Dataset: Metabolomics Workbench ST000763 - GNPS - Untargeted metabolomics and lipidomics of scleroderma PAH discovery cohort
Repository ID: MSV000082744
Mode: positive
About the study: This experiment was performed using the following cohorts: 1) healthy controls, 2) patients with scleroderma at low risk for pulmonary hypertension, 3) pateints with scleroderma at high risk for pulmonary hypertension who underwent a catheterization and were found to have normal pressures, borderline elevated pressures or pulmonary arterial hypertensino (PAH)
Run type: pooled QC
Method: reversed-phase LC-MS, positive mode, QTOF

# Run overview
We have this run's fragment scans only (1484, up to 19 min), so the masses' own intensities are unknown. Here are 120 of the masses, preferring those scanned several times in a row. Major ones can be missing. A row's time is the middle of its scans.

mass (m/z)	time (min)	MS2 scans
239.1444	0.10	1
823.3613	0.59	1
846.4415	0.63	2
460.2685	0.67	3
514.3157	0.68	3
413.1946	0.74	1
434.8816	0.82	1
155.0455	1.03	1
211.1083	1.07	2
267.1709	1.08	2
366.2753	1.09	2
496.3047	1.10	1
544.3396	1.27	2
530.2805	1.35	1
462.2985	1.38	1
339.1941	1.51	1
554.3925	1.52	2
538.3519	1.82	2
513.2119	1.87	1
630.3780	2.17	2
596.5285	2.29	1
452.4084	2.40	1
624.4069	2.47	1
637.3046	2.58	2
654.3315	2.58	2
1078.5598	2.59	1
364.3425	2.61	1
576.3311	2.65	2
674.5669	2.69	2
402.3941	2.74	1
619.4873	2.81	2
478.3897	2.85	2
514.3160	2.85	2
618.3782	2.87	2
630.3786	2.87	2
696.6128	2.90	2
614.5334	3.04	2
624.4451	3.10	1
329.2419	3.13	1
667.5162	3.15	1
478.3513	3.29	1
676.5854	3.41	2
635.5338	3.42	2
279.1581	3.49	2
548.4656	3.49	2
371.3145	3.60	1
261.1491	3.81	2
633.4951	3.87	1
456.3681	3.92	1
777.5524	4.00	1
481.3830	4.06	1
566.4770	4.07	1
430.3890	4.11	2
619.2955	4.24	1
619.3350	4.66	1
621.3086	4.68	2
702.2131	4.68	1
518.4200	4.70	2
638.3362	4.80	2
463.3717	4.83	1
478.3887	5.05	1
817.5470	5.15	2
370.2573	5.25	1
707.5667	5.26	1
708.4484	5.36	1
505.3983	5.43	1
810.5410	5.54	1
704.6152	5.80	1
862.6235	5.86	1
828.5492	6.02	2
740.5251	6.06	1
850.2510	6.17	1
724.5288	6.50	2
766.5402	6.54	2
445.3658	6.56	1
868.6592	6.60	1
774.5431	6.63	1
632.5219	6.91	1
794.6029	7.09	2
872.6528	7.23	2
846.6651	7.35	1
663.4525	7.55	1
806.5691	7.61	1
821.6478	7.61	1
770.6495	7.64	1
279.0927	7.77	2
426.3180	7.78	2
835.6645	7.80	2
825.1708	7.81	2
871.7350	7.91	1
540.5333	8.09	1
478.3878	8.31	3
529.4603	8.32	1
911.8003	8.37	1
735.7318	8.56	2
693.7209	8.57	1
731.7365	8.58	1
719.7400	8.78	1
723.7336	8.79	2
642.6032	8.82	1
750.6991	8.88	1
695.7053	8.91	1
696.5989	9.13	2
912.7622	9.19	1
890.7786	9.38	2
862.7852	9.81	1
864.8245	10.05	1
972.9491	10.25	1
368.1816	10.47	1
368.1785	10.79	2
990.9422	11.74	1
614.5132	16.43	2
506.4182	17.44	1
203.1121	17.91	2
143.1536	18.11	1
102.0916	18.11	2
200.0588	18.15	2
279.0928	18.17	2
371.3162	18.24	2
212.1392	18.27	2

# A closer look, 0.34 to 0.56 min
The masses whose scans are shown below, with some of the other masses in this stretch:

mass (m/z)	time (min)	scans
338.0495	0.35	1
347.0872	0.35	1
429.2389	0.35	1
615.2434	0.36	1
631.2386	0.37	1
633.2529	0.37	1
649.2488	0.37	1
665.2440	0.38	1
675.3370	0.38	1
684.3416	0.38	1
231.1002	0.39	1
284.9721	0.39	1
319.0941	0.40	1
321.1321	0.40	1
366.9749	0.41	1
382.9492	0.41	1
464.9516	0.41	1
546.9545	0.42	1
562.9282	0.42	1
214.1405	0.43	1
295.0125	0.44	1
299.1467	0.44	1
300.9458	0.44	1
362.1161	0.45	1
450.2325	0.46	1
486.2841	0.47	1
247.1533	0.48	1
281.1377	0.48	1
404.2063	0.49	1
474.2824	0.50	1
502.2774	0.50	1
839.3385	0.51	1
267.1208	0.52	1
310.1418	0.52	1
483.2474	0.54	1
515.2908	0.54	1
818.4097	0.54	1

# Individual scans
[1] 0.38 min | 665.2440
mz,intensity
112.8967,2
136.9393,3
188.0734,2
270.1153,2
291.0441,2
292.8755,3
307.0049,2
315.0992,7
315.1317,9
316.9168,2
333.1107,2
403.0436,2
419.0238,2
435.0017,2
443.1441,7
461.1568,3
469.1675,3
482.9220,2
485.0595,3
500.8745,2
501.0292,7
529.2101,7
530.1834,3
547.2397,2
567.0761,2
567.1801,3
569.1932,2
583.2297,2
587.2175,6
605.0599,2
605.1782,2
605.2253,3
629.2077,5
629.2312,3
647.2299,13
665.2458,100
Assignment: Losses from the precursor: C2H4O2 to 605.2253. Ranked ion formulas (unconfirmed): C33H37N4O11+ 0.20. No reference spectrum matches.

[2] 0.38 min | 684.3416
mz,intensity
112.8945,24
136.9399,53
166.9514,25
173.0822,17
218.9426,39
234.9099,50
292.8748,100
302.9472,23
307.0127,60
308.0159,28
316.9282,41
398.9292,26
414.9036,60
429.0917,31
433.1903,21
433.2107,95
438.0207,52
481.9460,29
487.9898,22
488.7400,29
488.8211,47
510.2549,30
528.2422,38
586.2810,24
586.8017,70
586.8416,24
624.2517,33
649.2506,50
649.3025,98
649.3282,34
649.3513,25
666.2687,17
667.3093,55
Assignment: The ion is C30H54NO16+. A better scan would help confirm this.

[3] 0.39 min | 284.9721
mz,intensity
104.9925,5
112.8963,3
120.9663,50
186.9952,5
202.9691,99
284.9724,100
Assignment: Reads as inorganic or metal-containing ion. (p = 0.80)

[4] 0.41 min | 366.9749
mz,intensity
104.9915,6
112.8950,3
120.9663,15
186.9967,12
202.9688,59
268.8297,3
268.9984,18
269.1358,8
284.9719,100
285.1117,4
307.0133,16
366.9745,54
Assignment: Reads as inorganic or metal-containing ion. (p = 0.80)

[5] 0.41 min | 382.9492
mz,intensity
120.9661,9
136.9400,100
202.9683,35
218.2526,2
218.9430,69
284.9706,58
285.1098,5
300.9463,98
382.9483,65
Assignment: Reads as inorganic or metal-containing ion. (p = 0.80)

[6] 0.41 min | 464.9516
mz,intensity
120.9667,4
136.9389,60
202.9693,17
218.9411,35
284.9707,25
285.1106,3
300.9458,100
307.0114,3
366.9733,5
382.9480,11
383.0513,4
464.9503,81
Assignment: Reads as inorganic or metal-containing ion. (p = 0.80)

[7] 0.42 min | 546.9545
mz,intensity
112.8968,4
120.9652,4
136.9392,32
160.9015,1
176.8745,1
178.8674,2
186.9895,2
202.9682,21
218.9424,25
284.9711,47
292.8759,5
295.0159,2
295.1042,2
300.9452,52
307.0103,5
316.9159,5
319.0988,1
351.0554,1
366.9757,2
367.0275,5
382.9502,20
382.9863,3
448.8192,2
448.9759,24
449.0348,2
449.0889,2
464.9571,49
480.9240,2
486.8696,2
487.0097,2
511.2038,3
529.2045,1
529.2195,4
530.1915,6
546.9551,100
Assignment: Reads as inorganic or metal-containing ion. (p = 0.80)

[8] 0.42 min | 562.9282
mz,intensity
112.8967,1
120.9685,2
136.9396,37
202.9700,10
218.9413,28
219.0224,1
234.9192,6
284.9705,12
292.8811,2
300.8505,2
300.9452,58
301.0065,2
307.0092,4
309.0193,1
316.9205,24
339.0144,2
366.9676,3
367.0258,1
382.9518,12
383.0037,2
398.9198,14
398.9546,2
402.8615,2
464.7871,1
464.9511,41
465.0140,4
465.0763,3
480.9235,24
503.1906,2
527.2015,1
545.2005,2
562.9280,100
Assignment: Reads as inorganic or metal-containing ion. (p = 0.80)

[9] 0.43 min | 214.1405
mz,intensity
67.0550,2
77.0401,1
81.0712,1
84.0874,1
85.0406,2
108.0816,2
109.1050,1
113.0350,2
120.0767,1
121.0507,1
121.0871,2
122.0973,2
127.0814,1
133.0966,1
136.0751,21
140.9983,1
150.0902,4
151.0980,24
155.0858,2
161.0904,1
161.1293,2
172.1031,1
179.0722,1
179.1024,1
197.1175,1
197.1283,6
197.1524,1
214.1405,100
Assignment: The ion is C9H21NNaO3+. Another ion of the same compound would help confirm this.

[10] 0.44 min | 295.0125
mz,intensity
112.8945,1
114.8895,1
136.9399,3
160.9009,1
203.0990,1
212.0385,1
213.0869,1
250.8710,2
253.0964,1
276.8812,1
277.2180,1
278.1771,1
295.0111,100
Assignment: Reads as inorganic or metal-containing ion. A better scan would help confirm this. (p = 0.78)

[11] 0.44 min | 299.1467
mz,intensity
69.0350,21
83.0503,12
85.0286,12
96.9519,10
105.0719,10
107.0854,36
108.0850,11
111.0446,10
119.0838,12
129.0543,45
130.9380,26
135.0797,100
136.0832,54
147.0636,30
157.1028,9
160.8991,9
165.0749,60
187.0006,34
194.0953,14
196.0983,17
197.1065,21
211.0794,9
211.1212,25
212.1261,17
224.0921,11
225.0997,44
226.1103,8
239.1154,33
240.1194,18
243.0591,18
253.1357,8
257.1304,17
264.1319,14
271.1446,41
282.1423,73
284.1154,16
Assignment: Losses from the precursor: C6H12O6 to 119.0838. Fragments with one fitting formula: 107.0854 C8H11+, 85.0286 C4H5O2+, 83.0503 C5H7O+. No formula scored well. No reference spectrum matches.

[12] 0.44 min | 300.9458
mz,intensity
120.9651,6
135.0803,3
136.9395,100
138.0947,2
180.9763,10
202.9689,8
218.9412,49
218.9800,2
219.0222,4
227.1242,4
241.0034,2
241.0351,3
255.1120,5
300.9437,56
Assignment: Reads as inorganic or metal-containing ion. (p = 0.80)

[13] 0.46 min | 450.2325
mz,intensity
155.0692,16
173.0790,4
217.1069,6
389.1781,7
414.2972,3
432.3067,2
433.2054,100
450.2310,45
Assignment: Likely 1,4,7,14,17,20-hexaoxacyclohexacosane-8,13,21,26-tetrone, O=C1CCCCC(=O)OCCOCCOC(=O)CCCCC(=O)OCCOCCO1 (C20H32O10, [M+NH4]+). (p = 0.74). Likely class: Carboxylic acids and derivatives.
Annotated peaks:
- 450.2310 precursor
- 433.2054 C20H33O10+
- 389.1781 C18H29O9+
- 217.1069 C10H17O5+
- 155.0692 C8H11O3+
Candidates for C20H32O10 [M+NH4]+, with the chance of each:
- 1,4,7,14,17,20-hexaoxacyclohexacosane-8,13,21,26-tetrone, O=C1CCCCC(=O)OCCOCCOC(=O)CCCCC(=O)OCCOCCO1: 0.74
- other: 0.26

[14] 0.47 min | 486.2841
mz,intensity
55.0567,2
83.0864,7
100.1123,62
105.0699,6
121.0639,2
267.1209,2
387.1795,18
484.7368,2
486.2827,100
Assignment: Ranked ion formulas (unconfirmed): C28H40NO6+ 0.64; C21H45NO9P+ 0.15. Under C28H40NO6+: fragment formulas: 387.1795 C22H27O6+, 105.0699 C8H9+, 100.1123 C6H14N+, 83.0864 C6H11+. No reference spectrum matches.

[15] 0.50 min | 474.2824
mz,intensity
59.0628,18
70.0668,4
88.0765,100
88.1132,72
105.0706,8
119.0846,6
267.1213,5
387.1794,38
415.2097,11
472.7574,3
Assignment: Losses from the precursor: C3H9N to 415.2097. Fragments with one fitting formula: 105.0706 C8H9+, 88.1132 C5H14N+, 88.0765 C4H10NO+. Ranked ion formulas (unconfirmed): C27H40NO6+ 0.19. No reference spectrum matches.

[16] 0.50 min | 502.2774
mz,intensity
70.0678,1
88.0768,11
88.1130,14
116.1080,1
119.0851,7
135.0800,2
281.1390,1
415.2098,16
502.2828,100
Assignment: Fragments with one fitting formula: 119.0851 C9H11+, 88.1130 C5H14N+, 88.0768 C4H10NO+. Ranked ion formulas (unconfirmed): C28H40NO7+ 0.23. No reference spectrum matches.

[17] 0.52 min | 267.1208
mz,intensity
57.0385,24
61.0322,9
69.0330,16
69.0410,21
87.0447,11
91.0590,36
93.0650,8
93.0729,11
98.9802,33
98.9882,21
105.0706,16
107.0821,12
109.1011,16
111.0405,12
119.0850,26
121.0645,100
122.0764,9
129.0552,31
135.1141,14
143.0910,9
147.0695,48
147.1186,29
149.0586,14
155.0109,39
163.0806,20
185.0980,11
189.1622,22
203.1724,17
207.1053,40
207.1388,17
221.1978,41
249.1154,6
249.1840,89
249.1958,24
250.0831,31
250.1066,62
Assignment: Losses from the precursor: C6H10O4 to 121.0645. Fragments with one fitting formula: 129.0552 C6H9O3+, 119.0850 C9H11+, 109.1011 C8H13+, 105.0706 C8H9+, 87.0447 C4H7O2+. No formula scored well. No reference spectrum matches.

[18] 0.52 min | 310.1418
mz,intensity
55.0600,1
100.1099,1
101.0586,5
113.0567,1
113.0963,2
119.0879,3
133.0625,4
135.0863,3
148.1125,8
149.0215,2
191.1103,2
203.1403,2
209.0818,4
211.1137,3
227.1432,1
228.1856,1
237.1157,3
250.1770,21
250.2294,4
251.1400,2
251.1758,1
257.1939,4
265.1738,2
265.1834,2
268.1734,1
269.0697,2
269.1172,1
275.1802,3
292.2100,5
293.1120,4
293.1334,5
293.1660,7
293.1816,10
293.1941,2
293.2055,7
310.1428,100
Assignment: Ion formula probably C17H19F3NO+.

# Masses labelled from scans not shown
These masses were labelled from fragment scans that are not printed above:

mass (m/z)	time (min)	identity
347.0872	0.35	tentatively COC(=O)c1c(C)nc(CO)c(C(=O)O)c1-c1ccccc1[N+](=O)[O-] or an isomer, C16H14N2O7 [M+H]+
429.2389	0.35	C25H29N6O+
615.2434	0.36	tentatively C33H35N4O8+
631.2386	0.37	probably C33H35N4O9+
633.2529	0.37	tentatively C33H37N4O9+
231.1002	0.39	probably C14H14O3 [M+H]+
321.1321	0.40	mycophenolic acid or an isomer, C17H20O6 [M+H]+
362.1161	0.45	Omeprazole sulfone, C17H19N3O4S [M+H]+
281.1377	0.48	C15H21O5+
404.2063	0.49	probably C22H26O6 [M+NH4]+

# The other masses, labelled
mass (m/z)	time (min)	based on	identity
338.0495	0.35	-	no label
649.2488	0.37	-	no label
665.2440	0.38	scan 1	no label
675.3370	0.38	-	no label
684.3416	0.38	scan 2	probably C30H54NO16+
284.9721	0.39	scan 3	probably an inorganic or metal-containing ion
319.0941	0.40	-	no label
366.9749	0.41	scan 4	probably an inorganic or metal-containing ion
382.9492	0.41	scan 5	probably an inorganic or metal-containing ion
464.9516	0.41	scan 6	probably an inorganic or metal-containing ion
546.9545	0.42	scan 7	probably an inorganic or metal-containing ion
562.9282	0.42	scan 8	probably an inorganic or metal-containing ion
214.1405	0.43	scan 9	probably C9H21NNaO3+
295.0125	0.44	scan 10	probably an inorganic or metal-containing ion
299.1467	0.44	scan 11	no label
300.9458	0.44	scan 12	probably an inorganic or metal-containing ion
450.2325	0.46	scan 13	likely 1,4,7,14,17,20-hexaoxacyclohexacosane-8,13,21,26-tetrone, C20H32O10 [M+NH4]+, usually a lab contaminant
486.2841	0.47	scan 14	no label
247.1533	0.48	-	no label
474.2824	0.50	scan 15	no label
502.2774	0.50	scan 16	no label
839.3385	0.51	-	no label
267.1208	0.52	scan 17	no label
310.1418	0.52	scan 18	tentatively C17H19F3NO+
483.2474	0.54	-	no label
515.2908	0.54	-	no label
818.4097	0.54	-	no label